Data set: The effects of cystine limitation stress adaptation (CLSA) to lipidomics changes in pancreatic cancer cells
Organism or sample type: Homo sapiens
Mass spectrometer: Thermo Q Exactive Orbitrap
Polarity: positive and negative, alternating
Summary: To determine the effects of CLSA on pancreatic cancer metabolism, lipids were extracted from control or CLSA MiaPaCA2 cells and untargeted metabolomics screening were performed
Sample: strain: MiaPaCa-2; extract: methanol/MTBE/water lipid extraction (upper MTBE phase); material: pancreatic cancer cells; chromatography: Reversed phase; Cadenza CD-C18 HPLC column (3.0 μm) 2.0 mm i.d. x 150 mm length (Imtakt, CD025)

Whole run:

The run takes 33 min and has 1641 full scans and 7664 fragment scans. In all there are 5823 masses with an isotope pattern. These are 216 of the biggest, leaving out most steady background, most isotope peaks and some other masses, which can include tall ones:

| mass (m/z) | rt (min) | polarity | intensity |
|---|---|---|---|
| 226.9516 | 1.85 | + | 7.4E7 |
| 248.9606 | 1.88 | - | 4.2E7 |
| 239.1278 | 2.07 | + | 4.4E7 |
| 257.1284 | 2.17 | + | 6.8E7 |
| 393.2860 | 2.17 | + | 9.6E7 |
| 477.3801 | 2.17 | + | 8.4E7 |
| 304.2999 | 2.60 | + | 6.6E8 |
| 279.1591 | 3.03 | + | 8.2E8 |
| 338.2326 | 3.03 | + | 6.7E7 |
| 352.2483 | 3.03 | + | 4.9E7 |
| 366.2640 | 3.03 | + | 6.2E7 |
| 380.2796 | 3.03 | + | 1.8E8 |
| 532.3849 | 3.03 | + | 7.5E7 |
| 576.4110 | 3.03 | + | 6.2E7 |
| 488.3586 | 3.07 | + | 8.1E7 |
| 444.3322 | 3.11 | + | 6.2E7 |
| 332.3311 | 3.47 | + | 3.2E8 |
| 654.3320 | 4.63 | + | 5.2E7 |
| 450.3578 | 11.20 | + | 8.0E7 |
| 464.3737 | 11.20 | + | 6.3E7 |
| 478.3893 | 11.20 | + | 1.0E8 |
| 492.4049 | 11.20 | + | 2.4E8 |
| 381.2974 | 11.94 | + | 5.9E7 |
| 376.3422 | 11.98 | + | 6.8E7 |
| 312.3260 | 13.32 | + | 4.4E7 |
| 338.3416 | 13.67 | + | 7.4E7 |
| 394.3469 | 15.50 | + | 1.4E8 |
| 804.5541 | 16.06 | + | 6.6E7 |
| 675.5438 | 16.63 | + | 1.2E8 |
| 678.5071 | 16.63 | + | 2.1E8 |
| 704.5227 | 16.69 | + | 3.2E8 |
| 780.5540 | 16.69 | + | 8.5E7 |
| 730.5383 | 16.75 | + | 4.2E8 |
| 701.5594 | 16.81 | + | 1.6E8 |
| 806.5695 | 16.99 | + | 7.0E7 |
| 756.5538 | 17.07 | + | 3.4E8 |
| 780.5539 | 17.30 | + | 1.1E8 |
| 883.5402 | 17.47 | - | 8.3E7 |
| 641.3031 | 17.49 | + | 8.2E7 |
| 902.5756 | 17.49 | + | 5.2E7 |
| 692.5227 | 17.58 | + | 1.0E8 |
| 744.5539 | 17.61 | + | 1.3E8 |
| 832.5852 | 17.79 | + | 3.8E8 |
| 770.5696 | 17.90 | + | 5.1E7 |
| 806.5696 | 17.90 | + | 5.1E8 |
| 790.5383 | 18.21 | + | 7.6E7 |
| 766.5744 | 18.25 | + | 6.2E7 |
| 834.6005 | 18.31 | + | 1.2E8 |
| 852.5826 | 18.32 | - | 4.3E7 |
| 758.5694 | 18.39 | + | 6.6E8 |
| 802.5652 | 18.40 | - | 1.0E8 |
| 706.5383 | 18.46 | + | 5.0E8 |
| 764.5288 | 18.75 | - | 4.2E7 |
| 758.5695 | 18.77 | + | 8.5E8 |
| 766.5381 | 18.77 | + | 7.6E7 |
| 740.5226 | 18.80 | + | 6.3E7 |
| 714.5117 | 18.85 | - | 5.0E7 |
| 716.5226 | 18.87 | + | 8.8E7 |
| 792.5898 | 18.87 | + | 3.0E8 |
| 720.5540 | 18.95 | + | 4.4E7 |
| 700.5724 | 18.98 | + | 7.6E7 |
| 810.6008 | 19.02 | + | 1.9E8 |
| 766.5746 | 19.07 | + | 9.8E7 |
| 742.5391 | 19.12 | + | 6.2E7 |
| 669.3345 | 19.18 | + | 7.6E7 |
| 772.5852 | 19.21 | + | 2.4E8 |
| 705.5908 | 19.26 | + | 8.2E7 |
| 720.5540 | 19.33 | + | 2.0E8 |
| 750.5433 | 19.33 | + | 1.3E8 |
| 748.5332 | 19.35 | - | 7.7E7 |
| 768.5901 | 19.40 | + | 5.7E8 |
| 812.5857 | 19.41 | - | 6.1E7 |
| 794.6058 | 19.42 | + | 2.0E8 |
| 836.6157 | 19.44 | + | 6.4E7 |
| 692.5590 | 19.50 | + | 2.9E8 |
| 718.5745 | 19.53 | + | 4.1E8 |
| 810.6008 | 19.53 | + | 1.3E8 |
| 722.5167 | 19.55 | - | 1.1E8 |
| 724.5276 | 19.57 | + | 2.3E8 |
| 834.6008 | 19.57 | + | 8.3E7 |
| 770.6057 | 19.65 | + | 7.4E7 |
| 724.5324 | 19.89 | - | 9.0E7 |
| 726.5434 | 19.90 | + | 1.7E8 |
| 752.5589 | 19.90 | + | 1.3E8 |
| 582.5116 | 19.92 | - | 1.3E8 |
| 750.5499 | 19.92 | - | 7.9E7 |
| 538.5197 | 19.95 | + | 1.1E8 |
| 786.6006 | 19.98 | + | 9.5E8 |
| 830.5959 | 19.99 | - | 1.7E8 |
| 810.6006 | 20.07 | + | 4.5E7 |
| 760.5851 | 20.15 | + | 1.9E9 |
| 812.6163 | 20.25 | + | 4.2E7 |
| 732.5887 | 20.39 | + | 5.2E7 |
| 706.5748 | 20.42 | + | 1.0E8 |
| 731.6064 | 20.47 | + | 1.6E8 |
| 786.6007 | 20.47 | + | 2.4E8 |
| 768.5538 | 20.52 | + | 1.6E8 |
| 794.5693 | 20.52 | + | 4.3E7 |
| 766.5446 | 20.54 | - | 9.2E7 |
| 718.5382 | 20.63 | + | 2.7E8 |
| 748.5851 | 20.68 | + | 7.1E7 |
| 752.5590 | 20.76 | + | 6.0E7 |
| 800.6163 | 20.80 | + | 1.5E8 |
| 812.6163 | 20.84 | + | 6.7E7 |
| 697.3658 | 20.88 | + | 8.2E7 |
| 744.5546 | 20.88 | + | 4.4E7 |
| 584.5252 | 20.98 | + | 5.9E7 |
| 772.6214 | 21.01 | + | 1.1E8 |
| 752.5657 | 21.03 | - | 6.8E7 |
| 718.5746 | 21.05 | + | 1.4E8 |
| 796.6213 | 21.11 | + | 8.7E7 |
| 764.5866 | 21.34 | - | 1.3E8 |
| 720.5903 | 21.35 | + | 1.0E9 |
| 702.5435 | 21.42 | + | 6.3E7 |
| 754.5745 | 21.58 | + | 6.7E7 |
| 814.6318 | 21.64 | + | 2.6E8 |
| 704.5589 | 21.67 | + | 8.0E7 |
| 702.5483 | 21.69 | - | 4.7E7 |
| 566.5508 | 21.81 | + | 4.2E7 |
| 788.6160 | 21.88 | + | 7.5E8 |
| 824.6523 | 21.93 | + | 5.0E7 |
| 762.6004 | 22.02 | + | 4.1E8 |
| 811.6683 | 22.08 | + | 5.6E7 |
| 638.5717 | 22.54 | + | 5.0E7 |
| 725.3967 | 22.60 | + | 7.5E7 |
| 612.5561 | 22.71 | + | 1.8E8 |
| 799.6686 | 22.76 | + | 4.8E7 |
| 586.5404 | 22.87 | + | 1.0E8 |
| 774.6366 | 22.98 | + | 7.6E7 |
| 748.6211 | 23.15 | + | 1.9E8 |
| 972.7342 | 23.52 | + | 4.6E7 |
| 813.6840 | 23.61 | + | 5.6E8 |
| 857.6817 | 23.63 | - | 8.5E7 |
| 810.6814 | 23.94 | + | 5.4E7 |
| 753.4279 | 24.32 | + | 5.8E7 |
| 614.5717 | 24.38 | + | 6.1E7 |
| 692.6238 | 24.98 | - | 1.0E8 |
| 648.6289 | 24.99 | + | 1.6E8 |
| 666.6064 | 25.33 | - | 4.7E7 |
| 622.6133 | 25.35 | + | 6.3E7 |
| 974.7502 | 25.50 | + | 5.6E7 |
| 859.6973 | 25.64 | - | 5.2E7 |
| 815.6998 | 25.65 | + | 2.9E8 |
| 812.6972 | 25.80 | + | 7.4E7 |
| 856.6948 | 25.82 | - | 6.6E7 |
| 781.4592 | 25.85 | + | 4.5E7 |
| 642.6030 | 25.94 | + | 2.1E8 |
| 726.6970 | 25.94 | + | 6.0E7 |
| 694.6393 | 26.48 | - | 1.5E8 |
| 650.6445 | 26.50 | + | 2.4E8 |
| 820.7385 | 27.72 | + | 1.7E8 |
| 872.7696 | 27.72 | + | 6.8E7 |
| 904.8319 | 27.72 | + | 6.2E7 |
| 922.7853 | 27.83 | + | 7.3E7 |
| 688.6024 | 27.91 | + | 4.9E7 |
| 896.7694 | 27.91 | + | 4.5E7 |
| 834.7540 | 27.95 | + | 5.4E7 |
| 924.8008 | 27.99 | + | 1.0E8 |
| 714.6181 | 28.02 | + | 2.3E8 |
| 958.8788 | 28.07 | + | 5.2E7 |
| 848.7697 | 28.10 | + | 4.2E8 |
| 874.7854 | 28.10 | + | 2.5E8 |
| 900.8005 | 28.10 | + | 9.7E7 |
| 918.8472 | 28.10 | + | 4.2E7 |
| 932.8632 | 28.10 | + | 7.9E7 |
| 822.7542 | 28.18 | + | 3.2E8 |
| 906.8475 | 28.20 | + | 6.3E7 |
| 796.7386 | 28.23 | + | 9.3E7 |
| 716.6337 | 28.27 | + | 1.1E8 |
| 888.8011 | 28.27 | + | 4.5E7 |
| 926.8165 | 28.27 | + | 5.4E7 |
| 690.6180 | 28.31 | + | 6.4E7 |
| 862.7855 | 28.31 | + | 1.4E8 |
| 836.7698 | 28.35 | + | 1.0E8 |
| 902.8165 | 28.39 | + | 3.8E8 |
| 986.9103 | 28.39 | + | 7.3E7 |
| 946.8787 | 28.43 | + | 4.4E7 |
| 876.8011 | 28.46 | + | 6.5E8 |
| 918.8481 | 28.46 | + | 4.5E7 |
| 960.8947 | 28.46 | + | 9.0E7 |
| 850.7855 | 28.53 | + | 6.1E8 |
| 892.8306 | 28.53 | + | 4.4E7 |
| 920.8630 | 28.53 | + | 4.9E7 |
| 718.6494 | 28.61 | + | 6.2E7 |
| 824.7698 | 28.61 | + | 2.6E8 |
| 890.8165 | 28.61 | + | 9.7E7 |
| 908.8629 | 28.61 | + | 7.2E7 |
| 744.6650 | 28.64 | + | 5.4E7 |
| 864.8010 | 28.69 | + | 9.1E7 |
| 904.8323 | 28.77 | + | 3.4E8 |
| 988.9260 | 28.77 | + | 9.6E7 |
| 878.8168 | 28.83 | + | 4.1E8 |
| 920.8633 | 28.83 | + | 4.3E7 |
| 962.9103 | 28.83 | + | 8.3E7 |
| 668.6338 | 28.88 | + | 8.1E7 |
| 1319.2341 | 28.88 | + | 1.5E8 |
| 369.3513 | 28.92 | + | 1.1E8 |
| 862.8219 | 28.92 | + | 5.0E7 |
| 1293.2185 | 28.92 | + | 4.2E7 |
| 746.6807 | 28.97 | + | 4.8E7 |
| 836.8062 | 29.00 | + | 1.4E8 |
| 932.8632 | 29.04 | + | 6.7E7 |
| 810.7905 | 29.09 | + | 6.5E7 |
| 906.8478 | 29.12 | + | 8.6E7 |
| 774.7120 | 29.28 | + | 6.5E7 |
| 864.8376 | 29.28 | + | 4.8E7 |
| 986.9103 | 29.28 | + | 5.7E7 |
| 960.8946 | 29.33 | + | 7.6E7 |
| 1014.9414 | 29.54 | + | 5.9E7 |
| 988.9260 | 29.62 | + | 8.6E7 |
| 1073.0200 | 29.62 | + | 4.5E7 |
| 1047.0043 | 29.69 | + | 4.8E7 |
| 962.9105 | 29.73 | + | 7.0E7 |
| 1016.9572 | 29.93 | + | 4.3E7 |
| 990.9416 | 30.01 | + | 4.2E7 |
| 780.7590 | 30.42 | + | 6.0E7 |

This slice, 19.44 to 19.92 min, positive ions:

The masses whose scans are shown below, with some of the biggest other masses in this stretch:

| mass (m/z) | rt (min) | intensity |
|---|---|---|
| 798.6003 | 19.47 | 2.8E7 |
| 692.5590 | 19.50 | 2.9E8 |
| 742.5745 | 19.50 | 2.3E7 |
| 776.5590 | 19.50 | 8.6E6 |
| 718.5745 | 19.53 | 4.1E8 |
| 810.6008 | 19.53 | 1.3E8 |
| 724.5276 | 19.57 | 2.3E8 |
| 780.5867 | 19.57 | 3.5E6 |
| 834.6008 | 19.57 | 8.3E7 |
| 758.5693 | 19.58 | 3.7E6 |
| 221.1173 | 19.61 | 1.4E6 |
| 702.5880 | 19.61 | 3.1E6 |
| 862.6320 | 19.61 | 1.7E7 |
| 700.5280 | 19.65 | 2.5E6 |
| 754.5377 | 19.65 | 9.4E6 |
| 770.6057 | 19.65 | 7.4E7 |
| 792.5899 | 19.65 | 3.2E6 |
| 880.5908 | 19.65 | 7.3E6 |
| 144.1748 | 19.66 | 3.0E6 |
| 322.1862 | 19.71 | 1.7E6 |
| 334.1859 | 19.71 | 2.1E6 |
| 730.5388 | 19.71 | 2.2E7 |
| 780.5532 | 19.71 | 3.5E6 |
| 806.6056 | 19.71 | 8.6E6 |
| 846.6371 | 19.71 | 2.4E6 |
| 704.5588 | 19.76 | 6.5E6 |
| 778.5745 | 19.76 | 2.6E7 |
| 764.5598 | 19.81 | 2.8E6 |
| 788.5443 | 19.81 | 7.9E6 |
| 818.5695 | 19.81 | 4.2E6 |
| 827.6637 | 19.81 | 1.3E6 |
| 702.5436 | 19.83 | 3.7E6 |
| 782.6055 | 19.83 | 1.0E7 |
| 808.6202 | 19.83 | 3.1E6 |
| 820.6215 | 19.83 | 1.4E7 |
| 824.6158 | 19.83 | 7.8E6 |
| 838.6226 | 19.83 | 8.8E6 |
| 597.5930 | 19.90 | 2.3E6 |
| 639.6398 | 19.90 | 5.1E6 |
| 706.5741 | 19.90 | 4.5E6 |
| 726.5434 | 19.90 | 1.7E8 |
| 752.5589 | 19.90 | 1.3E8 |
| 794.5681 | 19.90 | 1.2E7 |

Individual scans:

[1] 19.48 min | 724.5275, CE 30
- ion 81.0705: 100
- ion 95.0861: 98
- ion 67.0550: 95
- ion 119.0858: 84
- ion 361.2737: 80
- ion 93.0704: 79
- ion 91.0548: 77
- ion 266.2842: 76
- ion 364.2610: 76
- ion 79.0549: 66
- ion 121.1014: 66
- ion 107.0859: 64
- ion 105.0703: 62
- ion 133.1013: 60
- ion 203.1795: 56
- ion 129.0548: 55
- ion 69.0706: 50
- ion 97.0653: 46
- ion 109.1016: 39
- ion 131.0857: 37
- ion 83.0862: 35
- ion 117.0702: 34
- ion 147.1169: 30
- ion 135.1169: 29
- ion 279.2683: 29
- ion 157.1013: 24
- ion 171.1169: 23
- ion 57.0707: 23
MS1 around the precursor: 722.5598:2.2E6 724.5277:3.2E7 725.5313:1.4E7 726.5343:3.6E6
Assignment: Composition C41H75NO7P+; not identified further. Likely class: Glycerophospholipids.
Peak formulas, by exact mass:
- 57.0707 = C4H9+
- 67.0550 = C5H7+
- 69.0706 = C5H9+
- 79.0549 = C6H7+
- 81.0705 = C6H9+
- 83.0862 = C6H11+
- 91.0548 = C7H7+
- 93.0704 = C7H9+
- 95.0861 = C7H11+
- 97.0653 = C6H9O+
- 105.0703 = C8H9+
- 107.0859 = C8H11+
- 109.1016 = C8H13+
- 117.0702 = C9H9+
- 119.0858 = C9H11+
- 121.1014 = C9H13+
- 129.0548 = C6H9O3+
- 131.0857 = C10H11+
- 133.1013 = C10H13+
- 135.1169 = C10H15+
- 147.1169 = C11H15+
- 157.1013 = C12H13+
- 171.1169 = C13H15+
- 203.1795 = C15H23+
- 266.2842 = C18H36N+
- 279.2683 = C19H35O+
- 361.2737 = C23H37O3+
- 364.2610 = C18H39NO4P+

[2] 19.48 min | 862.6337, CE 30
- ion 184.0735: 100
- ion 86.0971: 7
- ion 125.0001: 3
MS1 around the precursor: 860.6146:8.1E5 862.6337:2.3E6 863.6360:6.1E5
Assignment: Lipid: PC 42:6 (C50H88NO8P, [M+H]+). Only the total of carbons and double bonds is known.
Peak formulas, by exact mass:
- 86.0971 = C5H12N+
- 184.0735 = C5H15NO4P+

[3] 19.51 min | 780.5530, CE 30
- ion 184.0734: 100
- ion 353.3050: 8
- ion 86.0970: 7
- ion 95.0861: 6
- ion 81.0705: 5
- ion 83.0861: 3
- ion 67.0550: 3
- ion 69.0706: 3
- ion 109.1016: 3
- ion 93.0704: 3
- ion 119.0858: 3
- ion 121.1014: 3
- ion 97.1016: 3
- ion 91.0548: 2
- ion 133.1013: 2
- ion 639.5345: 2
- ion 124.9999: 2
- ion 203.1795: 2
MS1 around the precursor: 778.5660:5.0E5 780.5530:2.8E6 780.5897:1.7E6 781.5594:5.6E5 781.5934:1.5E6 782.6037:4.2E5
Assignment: Composition C42H80NNaO8P+; not identified further. Likely class: Glycerophospholipids. Another ion of the same compound would help confirm this.
Peak formulas, by exact mass:
- 81.0705 = C6H9+
- 86.0970 = C5H12N+
- 95.0861 = C7H11+
- 353.3050 = C22H41O3+

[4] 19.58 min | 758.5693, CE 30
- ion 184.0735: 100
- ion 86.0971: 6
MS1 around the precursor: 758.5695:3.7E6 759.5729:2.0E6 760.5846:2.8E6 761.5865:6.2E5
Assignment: [M+H]+ of PC 34:2, C42H80NO8P.
Peak formulas, by exact mass:
- 86.0971 = C5H12N+
- 184.0735 = C5H15NO4P+

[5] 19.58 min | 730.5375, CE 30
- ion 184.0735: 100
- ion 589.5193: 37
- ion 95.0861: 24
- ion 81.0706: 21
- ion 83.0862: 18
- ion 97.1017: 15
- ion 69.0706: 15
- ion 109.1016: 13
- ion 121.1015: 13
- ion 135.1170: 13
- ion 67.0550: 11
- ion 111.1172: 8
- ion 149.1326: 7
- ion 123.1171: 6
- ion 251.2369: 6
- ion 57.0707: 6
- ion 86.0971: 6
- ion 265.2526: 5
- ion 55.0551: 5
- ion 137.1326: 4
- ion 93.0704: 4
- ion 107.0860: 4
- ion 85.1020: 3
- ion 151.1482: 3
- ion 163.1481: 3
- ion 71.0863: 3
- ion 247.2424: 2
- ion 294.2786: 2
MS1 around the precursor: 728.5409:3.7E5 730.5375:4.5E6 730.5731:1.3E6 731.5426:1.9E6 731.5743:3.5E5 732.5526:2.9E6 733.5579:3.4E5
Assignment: Composition C40H77NO8P+; not identified further. Likely class: Glycerophospholipids.
Peak formulas, by exact mass:
- 55.0551 = C4H7+
- 57.0707 = C4H9+
- 67.0550 = C5H7+
- 69.0706 = C5H9+
- 81.0706 = C6H9+
- 83.0862 = C6H11+
- 86.0971 = C5H12N+
- 93.0704 = C7H9+
- 95.0861 = C7H11+
- 97.1017 = C7H13+
- 107.0860 = C8H11+
- 109.1016 = C8H13+
- 111.1172 = C8H15+
- 121.1015 = C9H13+
- 123.1171 = C9H15+
- 135.1170 = C10H15+
- 137.1326 = C10H17+
- 149.1326 = C11H17+
- 184.0735 = C5H15NO4P+
- 251.2369 = C17H31O+
- 265.2526 = C18H33O+
- 589.5193 = C38H69O4+

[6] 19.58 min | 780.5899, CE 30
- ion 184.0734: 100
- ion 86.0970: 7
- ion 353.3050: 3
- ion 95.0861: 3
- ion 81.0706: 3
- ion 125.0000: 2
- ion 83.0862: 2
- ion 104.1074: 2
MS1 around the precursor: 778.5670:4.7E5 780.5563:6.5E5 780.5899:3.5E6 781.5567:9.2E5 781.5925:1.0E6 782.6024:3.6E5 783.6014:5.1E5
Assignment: Composition C45H83NO7P+; not identified further. Likely class: Glycerophospholipids.
Peak formulas, by exact mass:
- 86.0970 = C5H12N+
- 184.0734 = C5H15NO4P+

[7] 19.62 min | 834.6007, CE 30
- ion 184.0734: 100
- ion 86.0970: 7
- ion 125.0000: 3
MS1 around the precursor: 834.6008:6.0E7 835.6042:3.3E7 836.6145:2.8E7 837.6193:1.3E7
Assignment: [M+H]+ of PC 40:6, C48H84NO8P (rule-based lipid annotation).
Peak formulas, by exact mass:
- 86.0970 = C5H12N+
- 184.0734 = C5H15NO4P+

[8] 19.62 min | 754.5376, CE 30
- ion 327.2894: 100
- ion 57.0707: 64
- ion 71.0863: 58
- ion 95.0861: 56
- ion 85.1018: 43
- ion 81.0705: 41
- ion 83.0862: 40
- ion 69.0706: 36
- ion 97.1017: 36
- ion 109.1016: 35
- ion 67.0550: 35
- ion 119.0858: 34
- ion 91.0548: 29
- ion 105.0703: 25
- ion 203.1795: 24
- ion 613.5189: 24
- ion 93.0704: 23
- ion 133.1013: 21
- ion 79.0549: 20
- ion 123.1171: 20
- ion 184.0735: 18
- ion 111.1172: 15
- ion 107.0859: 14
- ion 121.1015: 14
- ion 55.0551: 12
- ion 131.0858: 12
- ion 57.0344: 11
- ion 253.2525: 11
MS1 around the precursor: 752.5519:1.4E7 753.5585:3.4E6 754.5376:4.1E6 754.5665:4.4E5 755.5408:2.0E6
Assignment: Composition C42H77NO8P+; not identified further. Likely class: Glycerophospholipids.
Peak formulas, by exact mass:
- 55.0551 = C4H7+
- 57.0344 = C3H5O+
- 57.0707 = C4H9+
- 67.0550 = C5H7+
- 69.0706 = C5H9+
- 71.0863 = C5H11+
- 79.0549 = C6H7+
- 81.0705 = C6H9+
- 83.0862 = C6H11+
- 85.1018 = C6H13+
- 91.0548 = C7H7+
- 93.0704 = C7H9+
- 95.0861 = C7H11+
- 97.1017 = C7H13+
- 105.0703 = C8H9+
- 107.0859 = C8H11+
- 109.1016 = C8H13+
- 111.1172 = C8H15+
- 119.0858 = C9H11+
- 121.1015 = C9H13+
- 123.1171 = C9H15+
- 131.0858 = C10H11+
- 133.1013 = C10H13+
- 184.0735 = C5H15NO4P+
- 203.1795 = C15H23+
- 253.2525 = C17H33O+
- 327.2894 = C20H39O3+
- 613.5189 = C40H69O4+

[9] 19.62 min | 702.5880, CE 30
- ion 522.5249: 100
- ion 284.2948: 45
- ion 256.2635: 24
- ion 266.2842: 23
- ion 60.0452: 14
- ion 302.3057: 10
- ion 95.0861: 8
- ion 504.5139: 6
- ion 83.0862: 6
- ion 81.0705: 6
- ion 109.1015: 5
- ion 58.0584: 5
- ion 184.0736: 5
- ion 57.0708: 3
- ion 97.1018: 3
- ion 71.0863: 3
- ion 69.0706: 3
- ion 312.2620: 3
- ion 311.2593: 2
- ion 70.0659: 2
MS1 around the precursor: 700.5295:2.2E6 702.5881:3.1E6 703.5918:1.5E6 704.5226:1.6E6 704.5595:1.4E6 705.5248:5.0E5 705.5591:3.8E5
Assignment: C40H79NO8, [M+H]+: HexCer 34:0;O2 or an isomer (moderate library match). Sum composition; the individual chains are not resolved. Class: hexosylceramide.
Peak formulas, by exact mass:
- 95.0861 = C7H11+
- 256.2635 = C16H34NO+
- 266.2842 = C18H36N+
- 284.2948 = C18H38NO+
- 302.3057 = C18H40NO2+
- 504.5139 = C34H66NO+
- 522.5249 = C34H68NO2+

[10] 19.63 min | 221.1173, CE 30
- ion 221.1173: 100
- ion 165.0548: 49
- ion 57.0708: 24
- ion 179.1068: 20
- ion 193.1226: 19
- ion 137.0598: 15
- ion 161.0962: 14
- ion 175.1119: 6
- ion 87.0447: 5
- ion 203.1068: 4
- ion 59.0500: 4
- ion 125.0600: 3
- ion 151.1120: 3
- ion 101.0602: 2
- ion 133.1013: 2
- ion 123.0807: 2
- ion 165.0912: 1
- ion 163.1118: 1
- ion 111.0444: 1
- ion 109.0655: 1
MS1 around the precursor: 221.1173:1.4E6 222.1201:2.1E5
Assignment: Likely formula C13H16O3 ([M+H]+, ion C13H17O3+).
Peak formulas, by exact mass:
- 57.0708 = C4H9+
- 59.0500 = C3H7O+
- 87.0447 = C4H7O2+
- 101.0602 = C5H9O2+
- 125.0600 = C7H9O2+ (C6H8O lost)
- 133.1013 = C10H13+ (C3H4O3 lost)
- 137.0598 = C8H9O2+ (C5H8O lost)
- 151.1120 = C10H15O+ (C3H2O2 lost)
- 161.0962 = C11H13O+ (C2H4O2 lost)
- 165.0548 = C9H9O3+ (C4H8 lost)
- 175.1119 = C12H15O+ (CH2O2 lost)
- 179.1068 = C11H15O2+ (C2H2O lost)
- 193.1226 = C12H17O2+ (CO lost)
- 203.1068 = C13H15O2+ (H2O lost)
- 221.1173 = C13H17O3+ precursor

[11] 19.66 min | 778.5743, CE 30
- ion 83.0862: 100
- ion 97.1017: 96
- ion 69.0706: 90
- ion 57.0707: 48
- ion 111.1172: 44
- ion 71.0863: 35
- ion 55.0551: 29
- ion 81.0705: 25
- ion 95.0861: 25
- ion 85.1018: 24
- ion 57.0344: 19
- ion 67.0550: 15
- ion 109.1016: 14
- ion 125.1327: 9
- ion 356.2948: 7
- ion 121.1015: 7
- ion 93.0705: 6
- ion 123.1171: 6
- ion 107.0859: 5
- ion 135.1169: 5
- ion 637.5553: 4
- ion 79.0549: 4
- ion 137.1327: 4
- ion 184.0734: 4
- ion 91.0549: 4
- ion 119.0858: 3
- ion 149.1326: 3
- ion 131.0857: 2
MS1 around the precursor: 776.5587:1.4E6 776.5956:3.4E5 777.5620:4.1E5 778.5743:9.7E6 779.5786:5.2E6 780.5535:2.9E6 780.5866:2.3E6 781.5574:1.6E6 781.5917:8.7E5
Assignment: Ion formula probably C43H82NNaO7P+.
Peak formulas, by exact mass:
- 55.0551 = C4H7+
- 57.0344 = C3H5O+
- 57.0707 = C4H9+
- 67.0550 = C5H7+
- 69.0706 = C5H9+
- 71.0863 = C5H11+
- 79.0549 = C6H7+
- 81.0705 = C6H9+
- 83.0862 = C6H11+
- 85.1018 = C6H13+
- 93.0705 = C7H9+
- 95.0861 = C7H11+
- 97.1017 = C7H13+
- 107.0859 = C8H11+
- 109.1016 = C8H13+
- 111.1172 = C8H15+
- 121.1015 = C9H13+
- 123.1171 = C9H15+
- 125.1327 = C9H17+
- 135.1169 = C10H15+
- 137.1327 = C10H17+
- 356.2948 = C24H38NO+

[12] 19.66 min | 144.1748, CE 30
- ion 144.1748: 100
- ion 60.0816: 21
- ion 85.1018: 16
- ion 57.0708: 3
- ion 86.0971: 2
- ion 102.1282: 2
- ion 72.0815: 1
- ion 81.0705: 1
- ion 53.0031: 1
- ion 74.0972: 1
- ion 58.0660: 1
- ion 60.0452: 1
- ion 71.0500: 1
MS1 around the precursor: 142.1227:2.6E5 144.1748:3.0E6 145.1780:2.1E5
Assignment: Ion formula probably C9H22N+. The call may need more than this one scan.
Peak formulas, by exact mass:
- 57.0708 = C4H9+ (C5H13N lost)
- 60.0816 = C3H10N+ (C6H12 lost)
- 72.0815 = C4H10N+ (C5H12 lost)
- 85.1018 = C6H13+ (C3H9N lost)
- 86.0971 = C5H12N+ (C4H10 lost)
- 102.1282 = C6H16N+ (C3H6 lost)
- 144.1748 = C9H22N+ precursor

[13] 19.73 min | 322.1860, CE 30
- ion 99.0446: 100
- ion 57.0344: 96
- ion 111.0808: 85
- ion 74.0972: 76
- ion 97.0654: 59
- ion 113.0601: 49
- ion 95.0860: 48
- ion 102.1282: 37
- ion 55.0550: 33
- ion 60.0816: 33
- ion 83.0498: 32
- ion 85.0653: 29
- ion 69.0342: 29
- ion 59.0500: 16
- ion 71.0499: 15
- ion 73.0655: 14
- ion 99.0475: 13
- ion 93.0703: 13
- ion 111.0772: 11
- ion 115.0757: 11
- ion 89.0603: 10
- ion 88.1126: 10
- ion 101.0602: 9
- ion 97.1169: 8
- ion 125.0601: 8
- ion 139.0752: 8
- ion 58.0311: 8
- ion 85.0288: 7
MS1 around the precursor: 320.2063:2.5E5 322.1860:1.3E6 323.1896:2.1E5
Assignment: Ion formula probably C14H28NO7+.
Peak formulas, by exact mass:
- 55.0550 = C4H7+
- 57.0344 = C3H5O+
- 59.0500 = C3H7O+
- 69.0342 = C4H5O+
- 71.0499 = C4H7O+
- 73.0655 = C4H9O+
- 83.0498 = C5H7O+
- 85.0288 = C4H5O2+
- 85.0653 = C5H9O+
- 89.0603 = C4H9O2+
- 93.0703 = C7H9+
- 95.0860 = C7H11+
- 97.0654 = C6H9O+
- 99.0446 = C5H7O2+
- 101.0602 = C5H9O2+
- 111.0808 = C7H11O+
- 113.0601 = C6H9O2+
- 115.0757 = C6H11O2+
- 125.0601 = C7H9O2+
- 139.0752 = C8H11O2+

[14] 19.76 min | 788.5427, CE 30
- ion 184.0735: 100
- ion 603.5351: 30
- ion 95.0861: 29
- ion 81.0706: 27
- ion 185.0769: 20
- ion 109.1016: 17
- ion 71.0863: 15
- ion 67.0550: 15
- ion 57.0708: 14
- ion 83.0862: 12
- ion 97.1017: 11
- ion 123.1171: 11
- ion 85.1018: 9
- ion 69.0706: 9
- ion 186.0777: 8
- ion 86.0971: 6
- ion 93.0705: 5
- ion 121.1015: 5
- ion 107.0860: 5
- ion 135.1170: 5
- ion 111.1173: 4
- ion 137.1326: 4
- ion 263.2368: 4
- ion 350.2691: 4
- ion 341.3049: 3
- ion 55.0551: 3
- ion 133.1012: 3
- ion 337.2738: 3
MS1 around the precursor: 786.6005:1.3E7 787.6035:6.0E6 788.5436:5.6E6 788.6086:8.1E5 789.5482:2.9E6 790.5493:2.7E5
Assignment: Likely formula C42H78NO10P ([M+H]+, ion C42H79NO10P+). Likely class: Glycerophospholipids.
Peak formulas, by exact mass:
- 57.0708 = C4H9+
- 67.0550 = C5H7+
- 69.0706 = C5H9+
- 71.0863 = C5H11+
- 81.0706 = C6H9+
- 83.0862 = C6H11+
- 85.1018 = C6H13+
- 86.0971 = C5H12N+
- 93.0705 = C7H9+
- 95.0861 = C7H11+
- 97.1017 = C7H13+
- 107.0860 = C8H11+
- 109.1016 = C8H13+
- 111.1173 = C8H15+
- 121.1015 = C9H13+
- 123.1171 = C9H15+
- 135.1170 = C10H15+
- 137.1326 = C10H17+
- 184.0735 = C5H15NO4P+
- 603.5351 = C39H71O4+

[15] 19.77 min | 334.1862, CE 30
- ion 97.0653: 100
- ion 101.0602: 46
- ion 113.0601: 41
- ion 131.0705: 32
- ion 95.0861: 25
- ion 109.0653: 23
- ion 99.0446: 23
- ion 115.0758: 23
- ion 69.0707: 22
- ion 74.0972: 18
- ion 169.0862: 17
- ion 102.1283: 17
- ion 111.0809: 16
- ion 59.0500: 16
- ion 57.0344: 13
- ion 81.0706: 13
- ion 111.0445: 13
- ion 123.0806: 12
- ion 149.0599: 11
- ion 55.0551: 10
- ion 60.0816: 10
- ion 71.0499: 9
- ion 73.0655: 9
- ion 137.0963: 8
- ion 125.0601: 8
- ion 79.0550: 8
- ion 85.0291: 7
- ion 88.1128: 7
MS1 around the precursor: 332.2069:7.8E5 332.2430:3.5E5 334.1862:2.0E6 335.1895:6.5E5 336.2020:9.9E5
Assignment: Likely formula C15H24O7 ([M+NH4]+, ion C15H28NO7+).
Peak formulas, by exact mass:
- 55.0551 = C4H7+
- 57.0344 = C3H5O+
- 59.0500 = C3H7O+
- 69.0707 = C5H9+
- 71.0499 = C4H7O+
- 73.0655 = C4H9O+
- 79.0550 = C6H7+
- 81.0706 = C6H9+
- 85.0291 = C4H5O2+
- 95.0861 = C7H11+
- 97.0653 = C6H9O+
- 99.0446 = C5H7O2+
- 101.0602 = C5H9O2+
- 109.0653 = C7H9O+
- 111.0445 = C6H7O2+
- 111.0809 = C7H11O+
- 113.0601 = C6H9O2+
- 115.0758 = C6H11O2+
- 123.0806 = C8H11O+
- 125.0601 = C7H9O2+
- 131.0705 = C6H11O3+
- 137.0963 = C9H13O+
- 149.0599 = C9H9O2+
- 169.0862 = C9H13O3+

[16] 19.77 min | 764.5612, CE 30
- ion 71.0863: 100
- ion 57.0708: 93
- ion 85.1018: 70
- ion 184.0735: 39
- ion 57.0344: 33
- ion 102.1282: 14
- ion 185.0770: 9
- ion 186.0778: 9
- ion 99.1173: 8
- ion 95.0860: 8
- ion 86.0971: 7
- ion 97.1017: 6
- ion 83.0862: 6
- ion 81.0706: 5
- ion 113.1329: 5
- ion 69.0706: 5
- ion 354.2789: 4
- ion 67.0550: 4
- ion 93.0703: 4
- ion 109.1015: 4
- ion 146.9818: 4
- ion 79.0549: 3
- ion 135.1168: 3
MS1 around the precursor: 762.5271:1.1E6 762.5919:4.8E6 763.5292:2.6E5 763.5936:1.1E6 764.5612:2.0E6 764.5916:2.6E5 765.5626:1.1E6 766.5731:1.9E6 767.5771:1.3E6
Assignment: Small ions: 113.1329 C8H17+, 102.1282 C6H16N+, 99.1173 C7H15+, 97.1017 C7H13+, 95.0860 C7H11+, 86.0971 C5H12N+, 85.1018 C6H13+, 83.0862 C6H11+, 81.0706 C6H9+, 71.0863 C5H11+.

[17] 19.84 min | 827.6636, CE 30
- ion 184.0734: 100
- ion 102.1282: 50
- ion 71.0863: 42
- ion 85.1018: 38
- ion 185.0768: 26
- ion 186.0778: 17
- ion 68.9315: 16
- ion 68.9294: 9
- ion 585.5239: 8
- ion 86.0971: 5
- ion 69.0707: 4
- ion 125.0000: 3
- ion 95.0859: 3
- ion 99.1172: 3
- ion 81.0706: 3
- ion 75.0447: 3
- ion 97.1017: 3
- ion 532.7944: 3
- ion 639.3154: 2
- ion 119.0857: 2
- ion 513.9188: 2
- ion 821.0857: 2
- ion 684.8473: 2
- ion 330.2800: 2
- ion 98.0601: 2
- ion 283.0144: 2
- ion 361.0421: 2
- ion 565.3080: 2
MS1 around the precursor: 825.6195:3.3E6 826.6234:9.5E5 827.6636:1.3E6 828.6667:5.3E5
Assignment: Small ions: 102.1282 C6H16N+, 86.0971 C5H12N+, 85.1018 C6H13+, 71.0863 C5H11+.

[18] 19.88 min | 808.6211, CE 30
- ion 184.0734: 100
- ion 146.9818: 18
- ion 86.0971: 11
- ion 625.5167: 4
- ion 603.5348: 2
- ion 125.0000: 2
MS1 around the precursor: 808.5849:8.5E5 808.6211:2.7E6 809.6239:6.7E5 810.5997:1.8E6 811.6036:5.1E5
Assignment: Ion formula probably C47H87NO7P+.
Peak formulas, by exact mass:
- 86.0971 = C5H12N+
- 184.0734 = C5H15NO4P+

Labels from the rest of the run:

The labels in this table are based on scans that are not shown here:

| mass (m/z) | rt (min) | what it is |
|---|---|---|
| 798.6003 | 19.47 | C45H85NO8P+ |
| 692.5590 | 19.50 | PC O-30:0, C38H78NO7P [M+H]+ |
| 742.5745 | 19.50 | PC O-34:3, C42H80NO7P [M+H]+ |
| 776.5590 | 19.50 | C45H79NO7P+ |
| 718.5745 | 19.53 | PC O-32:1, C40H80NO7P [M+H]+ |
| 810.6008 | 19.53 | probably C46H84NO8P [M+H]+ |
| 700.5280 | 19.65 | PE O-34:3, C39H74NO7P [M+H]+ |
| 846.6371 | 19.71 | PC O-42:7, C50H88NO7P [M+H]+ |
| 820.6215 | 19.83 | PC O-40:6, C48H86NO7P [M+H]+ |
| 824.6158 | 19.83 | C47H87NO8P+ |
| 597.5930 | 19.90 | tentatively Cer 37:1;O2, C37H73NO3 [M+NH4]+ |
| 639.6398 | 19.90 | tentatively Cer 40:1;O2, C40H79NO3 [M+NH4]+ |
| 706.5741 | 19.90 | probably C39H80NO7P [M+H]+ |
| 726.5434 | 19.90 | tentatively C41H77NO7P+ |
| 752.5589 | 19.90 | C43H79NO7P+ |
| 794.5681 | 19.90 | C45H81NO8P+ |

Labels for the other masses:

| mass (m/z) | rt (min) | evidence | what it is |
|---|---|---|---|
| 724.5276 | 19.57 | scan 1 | C41H75NO7P+ |
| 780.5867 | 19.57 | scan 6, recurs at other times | C45H83NO7P+ (perhaps background, or a peak's tail) |
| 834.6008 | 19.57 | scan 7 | PC 40:6, C48H84NO8P [M+H]+ |
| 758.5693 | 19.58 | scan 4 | PC 34:2, C42H80NO8P [M+H]+ |
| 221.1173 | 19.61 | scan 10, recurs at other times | probably C13H16O3 [M+H]+ (perhaps background, or a peak's tail) |
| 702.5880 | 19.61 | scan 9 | tentatively HexCer 34:0;O2 or an isomer, C40H79NO8 [M+H]+ |
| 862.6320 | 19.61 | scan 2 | PC 42:6, C50H88NO8P [M+H]+ |
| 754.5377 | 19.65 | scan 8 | C42H77NO8P+ |
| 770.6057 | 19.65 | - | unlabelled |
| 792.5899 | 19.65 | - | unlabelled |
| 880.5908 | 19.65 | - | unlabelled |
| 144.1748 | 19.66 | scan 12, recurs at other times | tentatively C9H22N+ (perhaps background, or a peak's tail) |
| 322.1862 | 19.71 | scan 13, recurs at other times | tentatively C14H28NO7+ (perhaps background, or a peak's tail) |
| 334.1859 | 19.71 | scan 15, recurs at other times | probably C15H24O7 [M+NH4]+ (perhaps background, or a peak's tail) |
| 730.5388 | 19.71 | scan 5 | C40H77NO8P+ |
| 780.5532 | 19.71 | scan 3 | probably C42H80NNaO8P+ |
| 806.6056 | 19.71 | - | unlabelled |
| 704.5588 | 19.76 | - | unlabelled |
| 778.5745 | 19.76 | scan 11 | tentatively C43H82NNaO7P+ |
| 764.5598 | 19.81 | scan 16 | unlabelled |
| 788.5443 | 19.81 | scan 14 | probably C42H78NO10P [M+H]+ |
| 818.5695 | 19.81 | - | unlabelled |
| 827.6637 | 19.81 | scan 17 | unlabelled |
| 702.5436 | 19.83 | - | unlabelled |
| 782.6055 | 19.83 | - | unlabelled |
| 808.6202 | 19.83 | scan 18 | tentatively C47H87NO7P+ |
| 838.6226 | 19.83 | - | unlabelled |